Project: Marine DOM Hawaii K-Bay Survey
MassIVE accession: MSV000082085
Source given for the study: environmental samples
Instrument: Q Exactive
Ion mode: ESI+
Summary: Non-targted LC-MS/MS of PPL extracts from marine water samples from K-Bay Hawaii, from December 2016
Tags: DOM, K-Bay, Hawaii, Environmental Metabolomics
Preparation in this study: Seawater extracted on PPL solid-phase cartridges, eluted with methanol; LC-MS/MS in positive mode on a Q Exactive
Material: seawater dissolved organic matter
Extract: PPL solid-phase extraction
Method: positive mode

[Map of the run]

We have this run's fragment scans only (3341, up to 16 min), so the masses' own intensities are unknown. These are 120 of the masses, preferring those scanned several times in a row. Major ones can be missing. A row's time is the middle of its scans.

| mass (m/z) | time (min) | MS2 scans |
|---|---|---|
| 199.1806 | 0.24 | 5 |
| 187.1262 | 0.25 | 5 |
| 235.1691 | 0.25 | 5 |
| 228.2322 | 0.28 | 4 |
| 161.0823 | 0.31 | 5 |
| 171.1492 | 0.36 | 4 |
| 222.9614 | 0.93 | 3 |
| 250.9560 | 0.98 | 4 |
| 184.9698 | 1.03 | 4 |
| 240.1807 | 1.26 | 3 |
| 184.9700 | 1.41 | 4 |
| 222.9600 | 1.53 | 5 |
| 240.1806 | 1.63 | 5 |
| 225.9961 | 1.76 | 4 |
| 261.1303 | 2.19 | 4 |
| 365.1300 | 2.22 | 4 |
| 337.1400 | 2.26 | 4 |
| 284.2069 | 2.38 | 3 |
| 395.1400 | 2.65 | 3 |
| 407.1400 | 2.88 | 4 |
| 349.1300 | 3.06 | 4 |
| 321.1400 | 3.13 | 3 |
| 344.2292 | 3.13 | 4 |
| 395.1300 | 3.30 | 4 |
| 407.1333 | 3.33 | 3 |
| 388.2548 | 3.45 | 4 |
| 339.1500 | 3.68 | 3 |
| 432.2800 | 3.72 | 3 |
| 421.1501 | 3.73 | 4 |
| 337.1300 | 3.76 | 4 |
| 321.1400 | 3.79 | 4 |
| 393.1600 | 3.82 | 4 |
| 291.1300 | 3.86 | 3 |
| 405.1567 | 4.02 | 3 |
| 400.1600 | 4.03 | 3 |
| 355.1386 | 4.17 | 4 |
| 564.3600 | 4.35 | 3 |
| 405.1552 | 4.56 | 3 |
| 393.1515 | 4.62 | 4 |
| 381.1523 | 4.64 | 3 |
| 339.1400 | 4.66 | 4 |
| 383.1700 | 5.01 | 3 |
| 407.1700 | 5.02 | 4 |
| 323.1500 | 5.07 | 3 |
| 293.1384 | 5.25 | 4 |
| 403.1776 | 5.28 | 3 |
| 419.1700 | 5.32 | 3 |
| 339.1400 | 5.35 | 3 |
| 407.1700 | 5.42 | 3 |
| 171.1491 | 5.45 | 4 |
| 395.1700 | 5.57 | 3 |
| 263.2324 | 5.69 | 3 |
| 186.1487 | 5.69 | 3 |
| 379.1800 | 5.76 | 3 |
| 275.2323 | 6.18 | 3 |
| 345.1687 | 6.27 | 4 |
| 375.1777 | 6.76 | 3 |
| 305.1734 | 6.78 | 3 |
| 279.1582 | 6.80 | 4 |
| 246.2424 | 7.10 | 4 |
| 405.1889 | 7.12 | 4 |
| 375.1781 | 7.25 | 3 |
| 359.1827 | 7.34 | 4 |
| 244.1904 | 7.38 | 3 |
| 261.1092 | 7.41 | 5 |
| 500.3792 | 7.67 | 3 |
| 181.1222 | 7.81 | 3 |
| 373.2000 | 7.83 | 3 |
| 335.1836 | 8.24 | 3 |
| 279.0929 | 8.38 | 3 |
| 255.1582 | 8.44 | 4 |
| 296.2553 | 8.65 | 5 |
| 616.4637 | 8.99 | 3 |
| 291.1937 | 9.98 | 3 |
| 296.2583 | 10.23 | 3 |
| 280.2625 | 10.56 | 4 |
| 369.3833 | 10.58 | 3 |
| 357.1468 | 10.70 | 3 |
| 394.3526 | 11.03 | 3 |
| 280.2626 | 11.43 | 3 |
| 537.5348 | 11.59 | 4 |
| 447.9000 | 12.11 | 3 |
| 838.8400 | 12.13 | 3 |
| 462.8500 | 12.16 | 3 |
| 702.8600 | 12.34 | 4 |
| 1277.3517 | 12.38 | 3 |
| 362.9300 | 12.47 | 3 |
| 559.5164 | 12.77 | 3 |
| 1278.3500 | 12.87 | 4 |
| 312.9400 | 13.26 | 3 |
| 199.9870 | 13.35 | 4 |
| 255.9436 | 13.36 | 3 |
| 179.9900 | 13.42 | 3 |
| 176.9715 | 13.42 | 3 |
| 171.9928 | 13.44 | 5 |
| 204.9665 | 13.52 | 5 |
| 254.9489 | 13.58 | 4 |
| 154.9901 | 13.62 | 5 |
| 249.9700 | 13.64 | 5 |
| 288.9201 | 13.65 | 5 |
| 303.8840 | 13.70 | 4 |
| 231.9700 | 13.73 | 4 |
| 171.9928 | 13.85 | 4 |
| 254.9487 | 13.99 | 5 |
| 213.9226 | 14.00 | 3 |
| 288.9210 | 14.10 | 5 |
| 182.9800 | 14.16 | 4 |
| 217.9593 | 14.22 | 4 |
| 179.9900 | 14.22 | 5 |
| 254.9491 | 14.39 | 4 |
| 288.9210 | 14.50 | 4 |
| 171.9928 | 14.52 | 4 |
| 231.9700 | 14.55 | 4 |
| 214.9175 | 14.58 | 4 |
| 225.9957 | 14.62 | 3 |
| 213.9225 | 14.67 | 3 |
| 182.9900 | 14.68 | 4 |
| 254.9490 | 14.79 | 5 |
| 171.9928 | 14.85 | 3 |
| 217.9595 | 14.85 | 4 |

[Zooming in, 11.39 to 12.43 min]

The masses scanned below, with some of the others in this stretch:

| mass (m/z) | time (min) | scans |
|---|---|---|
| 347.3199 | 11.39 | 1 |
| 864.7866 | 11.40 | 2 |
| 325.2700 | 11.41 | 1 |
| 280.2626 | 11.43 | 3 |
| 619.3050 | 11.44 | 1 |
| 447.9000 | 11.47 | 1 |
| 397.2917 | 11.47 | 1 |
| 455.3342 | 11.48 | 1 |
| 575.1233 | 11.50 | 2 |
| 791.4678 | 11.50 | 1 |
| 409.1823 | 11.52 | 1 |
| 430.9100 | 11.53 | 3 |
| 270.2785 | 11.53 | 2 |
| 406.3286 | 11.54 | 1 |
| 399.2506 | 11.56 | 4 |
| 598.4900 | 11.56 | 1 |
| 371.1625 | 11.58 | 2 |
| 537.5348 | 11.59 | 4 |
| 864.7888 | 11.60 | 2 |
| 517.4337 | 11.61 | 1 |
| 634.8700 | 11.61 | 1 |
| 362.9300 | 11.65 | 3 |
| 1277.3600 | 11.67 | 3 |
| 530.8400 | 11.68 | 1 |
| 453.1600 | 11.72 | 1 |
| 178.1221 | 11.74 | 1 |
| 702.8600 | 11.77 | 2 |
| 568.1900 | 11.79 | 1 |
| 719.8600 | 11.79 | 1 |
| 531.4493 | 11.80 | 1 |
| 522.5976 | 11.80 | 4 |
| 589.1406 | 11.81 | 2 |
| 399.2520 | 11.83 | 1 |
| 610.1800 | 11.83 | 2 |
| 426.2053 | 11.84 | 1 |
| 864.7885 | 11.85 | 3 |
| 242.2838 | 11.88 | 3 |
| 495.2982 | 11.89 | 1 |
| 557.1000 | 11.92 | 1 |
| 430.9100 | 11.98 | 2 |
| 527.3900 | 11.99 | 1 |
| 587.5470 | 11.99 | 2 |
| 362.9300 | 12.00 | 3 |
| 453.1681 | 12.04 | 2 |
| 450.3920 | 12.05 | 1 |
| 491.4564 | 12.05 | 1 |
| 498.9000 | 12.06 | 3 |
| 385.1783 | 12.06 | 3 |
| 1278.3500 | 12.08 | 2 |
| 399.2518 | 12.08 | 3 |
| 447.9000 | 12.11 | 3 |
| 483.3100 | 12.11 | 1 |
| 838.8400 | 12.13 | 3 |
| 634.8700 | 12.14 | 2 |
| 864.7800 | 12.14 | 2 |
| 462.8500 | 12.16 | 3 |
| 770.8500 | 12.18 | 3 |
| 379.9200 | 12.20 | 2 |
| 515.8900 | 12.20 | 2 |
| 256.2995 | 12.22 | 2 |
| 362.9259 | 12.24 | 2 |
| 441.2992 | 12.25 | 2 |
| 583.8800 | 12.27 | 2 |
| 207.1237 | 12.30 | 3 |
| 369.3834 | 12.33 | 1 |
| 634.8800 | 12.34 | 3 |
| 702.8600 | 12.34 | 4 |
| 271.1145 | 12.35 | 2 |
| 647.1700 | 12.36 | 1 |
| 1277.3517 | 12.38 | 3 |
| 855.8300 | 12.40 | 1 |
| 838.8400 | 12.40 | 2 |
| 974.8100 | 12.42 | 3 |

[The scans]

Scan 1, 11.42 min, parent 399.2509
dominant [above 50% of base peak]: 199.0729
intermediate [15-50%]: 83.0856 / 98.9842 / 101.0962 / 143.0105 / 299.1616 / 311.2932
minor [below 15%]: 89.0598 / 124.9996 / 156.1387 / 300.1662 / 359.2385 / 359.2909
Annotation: Fragment formulas: 299.1616 C12H28O6P+, 199.0729 C6H16O5P+, 143.0105 C2H8O5P+, 101.0962 C6H13O+, 98.9842 H4O4P+, 83.0856 C6H11+. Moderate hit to Tri(butoxyethyl)phosphate, CCCCOCCOP(=O)(OCCOCCCC)OCCOCCCC; C18H39O7P as [M+H]+. The formula is firmer than the structure. Belongs to Organic acids and derivatives > Organic phosphoric acids and derivatives.

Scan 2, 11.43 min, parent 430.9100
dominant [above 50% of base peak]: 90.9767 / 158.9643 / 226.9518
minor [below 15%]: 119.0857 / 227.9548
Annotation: Likely salt cluster ion.

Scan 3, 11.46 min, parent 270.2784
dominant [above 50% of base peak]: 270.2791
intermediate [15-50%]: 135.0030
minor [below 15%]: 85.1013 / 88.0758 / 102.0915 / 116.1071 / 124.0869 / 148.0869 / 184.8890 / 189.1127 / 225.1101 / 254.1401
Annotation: Ion formula C17H36NO+; adduct and structure open. A better scan would help confirm this.

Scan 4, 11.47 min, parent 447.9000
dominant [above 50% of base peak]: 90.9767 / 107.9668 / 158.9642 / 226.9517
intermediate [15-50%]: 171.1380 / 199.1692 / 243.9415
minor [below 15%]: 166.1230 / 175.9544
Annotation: Likely inorganic or metal-containing ion.

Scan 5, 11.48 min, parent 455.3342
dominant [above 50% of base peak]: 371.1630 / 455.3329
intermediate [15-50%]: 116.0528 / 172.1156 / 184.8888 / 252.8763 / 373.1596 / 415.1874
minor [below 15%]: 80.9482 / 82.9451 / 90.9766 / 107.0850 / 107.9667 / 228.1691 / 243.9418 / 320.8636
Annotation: Ion formula C24H48NaO6+; adduct and structure open. This ion alone may not settle the call. Much of the strong signal is not assigned to this ion.

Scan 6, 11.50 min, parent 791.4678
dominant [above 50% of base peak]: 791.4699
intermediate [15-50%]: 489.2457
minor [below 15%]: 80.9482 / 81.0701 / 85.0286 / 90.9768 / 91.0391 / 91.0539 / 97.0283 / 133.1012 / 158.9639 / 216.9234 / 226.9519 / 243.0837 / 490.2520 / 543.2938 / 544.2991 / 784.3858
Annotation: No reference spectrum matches. No confident formula. Low-mass fragments fit 133.1012 C10H13+, 91.0539 C7H7+, 91.0391 C3H7O3+, 85.0286 C4H5O2+, 81.0701 C6H9+.

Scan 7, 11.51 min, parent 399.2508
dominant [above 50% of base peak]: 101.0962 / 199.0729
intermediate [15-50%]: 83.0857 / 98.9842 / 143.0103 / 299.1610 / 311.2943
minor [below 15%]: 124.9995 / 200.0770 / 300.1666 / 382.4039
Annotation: Assigned product ions: 299.1610 C12H28O6P+, 199.0729 C6H16O5P+, 101.0962 C6H13O+. Formula C18H39O7P, ion [M+H]+. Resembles Tri(butoxyethyl)phosphate (C(COP(=O)(OCCOCCCC)OCCOCCCC)OCCCC) but not peak for peak; possibly an isomer. (Organic acids and derivatives > Organic phosphoric acids and derivatives)

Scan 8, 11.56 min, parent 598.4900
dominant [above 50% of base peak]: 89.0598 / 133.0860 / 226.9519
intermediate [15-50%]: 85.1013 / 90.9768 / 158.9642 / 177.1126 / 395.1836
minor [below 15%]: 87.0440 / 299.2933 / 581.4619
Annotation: [M+NH4]+ of C31H64O9; a weak lead is CCCCCCCCCCCCCCCOCCOCCOCCOCCOCCOCCOCCOCCO or something close to it. Class: Organooxygen compounds. A better scan would help confirm this.

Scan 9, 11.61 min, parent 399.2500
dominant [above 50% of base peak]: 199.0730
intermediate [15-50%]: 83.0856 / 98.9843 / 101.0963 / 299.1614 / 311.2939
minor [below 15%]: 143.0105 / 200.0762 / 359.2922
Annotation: Formula C18H39O7P, ion [M+H]+. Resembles Tri(butoxyethyl)phosphate (CCCCOCCOP(=O)(OCCOCCCC)OCCOCCCC) but not peak for peak; possibly an isomer. Belongs to Organic acids and derivatives / Organic phosphoric acids and derivatives.

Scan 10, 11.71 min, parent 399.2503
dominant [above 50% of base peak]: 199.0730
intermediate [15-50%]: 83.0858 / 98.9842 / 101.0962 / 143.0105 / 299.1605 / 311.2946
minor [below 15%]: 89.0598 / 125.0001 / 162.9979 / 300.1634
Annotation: Fragment formulas: 299.1605 C12H28O6P+, 199.0730 C6H16O5P+. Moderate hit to Tri(butoxyethyl)phosphate, C(C)CCOCCOP(=O)(OCCOCCCC)OCCOCCCC; C18H39O7P as [M+H]+. The formula is firmer than the structure. Compound class: Organic acids and derivatives > Organic phosphoric acids and derivatives.

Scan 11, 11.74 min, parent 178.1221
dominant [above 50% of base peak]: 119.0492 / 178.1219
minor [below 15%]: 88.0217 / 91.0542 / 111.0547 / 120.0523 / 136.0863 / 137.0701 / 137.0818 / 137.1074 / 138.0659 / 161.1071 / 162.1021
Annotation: Ion formula C11H16NO+; adduct and structure open. A better scan would help confirm this.
Ranked candidates for C11H16NO [M]+: (2-formylphenyl)methyl-trimethylazanium, C[N+](C)(C)Cc1ccccc1C=O 0.07; (3-formylphenyl)methyl-trimethylazanium, C[N+](C)(C)Cc1cccc(C=O)c1 0.04; none of these 0.89

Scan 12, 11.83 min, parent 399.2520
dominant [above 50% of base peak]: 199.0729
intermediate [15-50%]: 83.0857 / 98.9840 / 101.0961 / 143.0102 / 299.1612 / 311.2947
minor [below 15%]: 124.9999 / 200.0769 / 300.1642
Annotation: Fragment formulas: 299.1612 C12H28O6P+, 199.0729 C6H16O5P+. Formula C18H39O7P, ion [M+H]+. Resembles Tri(butoxyethyl)phosphate (CCCCOCCOP(=O)(OCCOCCCC)OCCOCCCC) but not peak for peak; possibly an isomer. (Organic phosphoric acids and derivatives)

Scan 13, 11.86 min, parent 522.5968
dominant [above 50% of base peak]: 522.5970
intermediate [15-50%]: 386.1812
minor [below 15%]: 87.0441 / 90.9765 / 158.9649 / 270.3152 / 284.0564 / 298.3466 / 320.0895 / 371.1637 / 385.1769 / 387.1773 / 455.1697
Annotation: Tentative composition C36H76N+. A better scan would help confirm this.

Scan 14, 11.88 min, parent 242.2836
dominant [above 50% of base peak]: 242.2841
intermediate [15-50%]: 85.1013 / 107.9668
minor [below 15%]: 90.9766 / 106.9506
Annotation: Ion formula C16H36N+; adduct and structure open.

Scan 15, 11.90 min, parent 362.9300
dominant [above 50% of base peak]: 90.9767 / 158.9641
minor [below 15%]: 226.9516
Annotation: Likely salt cluster ion.

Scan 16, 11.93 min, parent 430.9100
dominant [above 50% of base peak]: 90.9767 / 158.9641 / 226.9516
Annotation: Likely salt cluster ion.

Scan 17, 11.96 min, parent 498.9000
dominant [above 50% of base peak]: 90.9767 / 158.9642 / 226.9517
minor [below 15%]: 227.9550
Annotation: Likely salt cluster ion.

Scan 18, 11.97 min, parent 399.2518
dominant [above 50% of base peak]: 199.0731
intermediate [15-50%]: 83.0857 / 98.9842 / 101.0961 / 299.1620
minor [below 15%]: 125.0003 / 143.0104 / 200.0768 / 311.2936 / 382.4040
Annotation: Peaks explained: 299.1620 C12H28O6P+, 199.0731 C6H16O5P+, 143.0104 C2H8O5P+, 101.0961 C6H13O+, 98.9842 H4O4P+, 83.0857 C6H11+. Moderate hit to Tri(butoxyethyl)phosphate, CCCCOCCOP(=O)(OCCOCCCC)OCCOCCCC; C18H39O7P as [M+H]+. The formula is firmer than the structure. Class: Organic acids and derivatives / Organic phosphoric acids and derivatives.

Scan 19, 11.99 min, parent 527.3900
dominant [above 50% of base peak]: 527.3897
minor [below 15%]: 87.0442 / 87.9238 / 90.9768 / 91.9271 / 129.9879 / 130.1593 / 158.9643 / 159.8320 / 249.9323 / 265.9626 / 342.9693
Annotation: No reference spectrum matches. No confident formula. Low-mass fragments fit 130.1593 C8H20N+, 87.0442 C4H7O2+.

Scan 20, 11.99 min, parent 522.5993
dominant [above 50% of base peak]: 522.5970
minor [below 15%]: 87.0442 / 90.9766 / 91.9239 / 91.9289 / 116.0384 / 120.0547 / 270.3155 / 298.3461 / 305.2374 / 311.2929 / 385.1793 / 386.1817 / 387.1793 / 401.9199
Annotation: Tentative composition C36H76N+. A better scan would help confirm this.

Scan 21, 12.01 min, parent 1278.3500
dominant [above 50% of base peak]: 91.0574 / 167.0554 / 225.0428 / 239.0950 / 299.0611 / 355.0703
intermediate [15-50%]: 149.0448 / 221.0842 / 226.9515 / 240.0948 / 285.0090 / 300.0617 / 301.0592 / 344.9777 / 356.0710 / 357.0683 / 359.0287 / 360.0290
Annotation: Likely siloxane background ion.

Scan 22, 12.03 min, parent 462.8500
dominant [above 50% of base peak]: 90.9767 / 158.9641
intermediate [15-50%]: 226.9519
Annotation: Likely salt cluster ion: C4H8O10Cl2Na6K+.

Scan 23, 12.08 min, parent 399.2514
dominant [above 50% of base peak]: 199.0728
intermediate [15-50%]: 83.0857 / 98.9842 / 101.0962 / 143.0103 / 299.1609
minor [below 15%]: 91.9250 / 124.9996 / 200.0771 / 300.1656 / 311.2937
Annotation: Fragment formulas: 199.0728 C6H16O5P+, 101.0962 C6H13O+. Level 3: C18H39O7P | [M+H]+ | Tri(butoxyethyl)phosphate or isomer | O=P(OCCOCCCC)(OCCOCCCC)OCCOCCCC. (Organic acids and derivatives > Organic phosphoric acids and derivatives)

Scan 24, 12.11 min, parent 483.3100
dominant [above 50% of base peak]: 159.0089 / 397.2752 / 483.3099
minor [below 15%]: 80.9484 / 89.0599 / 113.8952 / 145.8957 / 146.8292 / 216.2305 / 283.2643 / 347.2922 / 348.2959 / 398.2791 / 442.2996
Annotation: Peaks explained: 347.2922 C21H40NaO2+, 283.2643 C18H35O2+, 159.0089 C4H8NaO3S+. Tentative composition C25H48NaO5S+.

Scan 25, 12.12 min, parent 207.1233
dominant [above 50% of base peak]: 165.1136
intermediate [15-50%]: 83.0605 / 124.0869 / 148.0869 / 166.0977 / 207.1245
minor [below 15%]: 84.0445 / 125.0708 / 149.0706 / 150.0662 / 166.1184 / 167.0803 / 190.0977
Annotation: Assigned product ions: 166.0977 C8H12N3O+, 165.1136 C8H13N4+, 148.0869 C8H10N3+, 124.0869 C6H10N3+. Ion formula C10H15N4O+; adduct and structure open.

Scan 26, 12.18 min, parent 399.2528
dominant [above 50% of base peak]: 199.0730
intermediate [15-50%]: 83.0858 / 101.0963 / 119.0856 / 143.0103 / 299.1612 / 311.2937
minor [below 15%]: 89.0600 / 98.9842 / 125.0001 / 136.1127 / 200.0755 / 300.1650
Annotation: Assigned product ions: 299.1612 C12H28O6P+, 199.0730 C6H16O5P+. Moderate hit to Tri(butoxyethyl)phosphate, CCCCOCCOP(=O)(OCCOCCCC)OCCOCCCC; C18H39O7P as [M+H]+. The formula is firmer than the structure. Class: Organic phosphoric acids and derivatives.

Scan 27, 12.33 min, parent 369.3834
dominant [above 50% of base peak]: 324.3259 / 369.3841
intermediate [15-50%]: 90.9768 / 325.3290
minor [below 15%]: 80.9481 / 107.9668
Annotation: [M+H]+ of C23H48N2O; a weak lead is Stearamidopropyl dimethylamine, CCCCCCCCCCCCCCCCCC(=O)NCCCN(C)C or something close to it. A better scan would help confirm this.

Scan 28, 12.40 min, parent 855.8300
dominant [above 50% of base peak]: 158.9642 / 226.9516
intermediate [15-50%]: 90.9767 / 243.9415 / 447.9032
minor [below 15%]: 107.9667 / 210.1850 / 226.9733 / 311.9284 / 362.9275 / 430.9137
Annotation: Likely salt cluster ion: C11H11NO25Na13+.

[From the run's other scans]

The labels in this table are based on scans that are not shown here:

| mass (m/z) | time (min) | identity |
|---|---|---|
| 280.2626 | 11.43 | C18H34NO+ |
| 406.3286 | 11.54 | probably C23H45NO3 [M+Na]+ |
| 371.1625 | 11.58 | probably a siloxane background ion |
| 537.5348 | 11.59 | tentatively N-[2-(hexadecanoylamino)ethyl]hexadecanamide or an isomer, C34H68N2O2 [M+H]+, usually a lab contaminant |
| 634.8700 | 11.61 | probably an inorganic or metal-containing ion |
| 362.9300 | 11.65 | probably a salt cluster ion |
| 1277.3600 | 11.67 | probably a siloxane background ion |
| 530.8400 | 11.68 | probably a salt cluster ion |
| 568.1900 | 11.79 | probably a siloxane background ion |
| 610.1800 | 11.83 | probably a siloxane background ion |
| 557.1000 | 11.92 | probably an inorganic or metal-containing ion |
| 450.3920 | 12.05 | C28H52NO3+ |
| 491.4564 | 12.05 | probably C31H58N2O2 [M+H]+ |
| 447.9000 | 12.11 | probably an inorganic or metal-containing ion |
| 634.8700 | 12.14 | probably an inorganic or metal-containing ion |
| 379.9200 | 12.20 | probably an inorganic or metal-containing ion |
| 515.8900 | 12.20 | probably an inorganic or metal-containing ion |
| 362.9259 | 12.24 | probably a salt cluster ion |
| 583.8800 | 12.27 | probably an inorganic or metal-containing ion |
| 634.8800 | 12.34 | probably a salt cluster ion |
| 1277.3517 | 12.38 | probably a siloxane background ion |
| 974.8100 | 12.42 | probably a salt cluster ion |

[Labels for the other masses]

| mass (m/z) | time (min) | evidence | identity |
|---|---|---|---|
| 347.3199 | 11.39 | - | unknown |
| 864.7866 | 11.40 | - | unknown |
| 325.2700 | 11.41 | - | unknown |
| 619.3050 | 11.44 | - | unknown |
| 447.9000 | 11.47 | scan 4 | probably an inorganic or metal-containing ion |
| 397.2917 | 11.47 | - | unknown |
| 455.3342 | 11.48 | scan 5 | probably C24H48NaO6+ (the spectrum may be mixed) |
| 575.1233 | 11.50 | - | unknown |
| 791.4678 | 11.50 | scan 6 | unknown |
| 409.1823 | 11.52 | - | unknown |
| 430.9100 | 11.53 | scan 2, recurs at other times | probably a salt cluster ion (perhaps background, or a peak's tail) |
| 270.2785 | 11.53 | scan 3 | probably C17H36NO+ |
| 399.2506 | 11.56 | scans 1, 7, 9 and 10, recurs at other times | tentatively Tri(butoxyethyl)phosphate or an isomer, C18H39O7P [M+H]+, usually a lab contaminant (perhaps background, or a peak's tail) |
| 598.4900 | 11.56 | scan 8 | tentatively CCCCCCCCCCCCCCCOCCOCCOCCOCCOCCOCCOCCOCCO or an isomer, C31H64O9 [M+NH4]+, usually a lab contaminant |
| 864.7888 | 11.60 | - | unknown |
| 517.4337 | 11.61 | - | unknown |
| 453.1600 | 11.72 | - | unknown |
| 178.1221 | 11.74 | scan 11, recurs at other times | probably C11H16NO+ (perhaps background, or a peak's tail) |
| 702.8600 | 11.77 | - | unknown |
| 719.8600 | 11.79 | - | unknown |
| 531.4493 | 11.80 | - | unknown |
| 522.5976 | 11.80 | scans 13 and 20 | tentatively C36H76N+ |
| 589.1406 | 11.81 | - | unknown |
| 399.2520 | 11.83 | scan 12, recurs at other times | tentatively Tri(butoxyethyl)phosphate or an isomer, C18H39O7P [M+H]+, usually a lab contaminant (perhaps background, or a peak's tail) |
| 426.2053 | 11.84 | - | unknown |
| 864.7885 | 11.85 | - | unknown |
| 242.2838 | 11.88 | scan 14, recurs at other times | probably C16H36N+ (perhaps background, or a peak's tail) |
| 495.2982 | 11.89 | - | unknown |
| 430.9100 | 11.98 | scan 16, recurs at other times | probably a salt cluster ion (perhaps background, or a peak's tail) |
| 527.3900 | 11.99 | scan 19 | unknown |
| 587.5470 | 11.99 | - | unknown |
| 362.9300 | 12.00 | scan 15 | probably a salt cluster ion |
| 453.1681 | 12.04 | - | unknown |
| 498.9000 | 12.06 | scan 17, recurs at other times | probably a salt cluster ion (perhaps background, or a peak's tail) |
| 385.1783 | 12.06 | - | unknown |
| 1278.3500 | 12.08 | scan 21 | probably a siloxane background ion |
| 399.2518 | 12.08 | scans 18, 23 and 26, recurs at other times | tentatively Tri(butoxyethyl)phosphate or an isomer, C18H39O7P [M+H]+, usually a lab contaminant (perhaps background, or a peak's tail) |
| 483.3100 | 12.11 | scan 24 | tentatively C25H48NaO5S+ |
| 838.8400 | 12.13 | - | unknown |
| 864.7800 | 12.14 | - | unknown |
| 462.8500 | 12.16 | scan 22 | probably a salt cluster ion |
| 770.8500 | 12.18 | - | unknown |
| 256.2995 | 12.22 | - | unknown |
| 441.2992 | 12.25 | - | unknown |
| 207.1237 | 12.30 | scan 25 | C10H15N4O+ |
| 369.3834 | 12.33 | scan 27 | tentatively Stearamidopropyl dimethylamine or an isomer, C23H48N2O [M+H]+, usually a lab contaminant |
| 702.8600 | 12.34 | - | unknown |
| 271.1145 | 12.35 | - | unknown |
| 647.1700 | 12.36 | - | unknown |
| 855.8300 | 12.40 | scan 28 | probably a salt cluster ion |
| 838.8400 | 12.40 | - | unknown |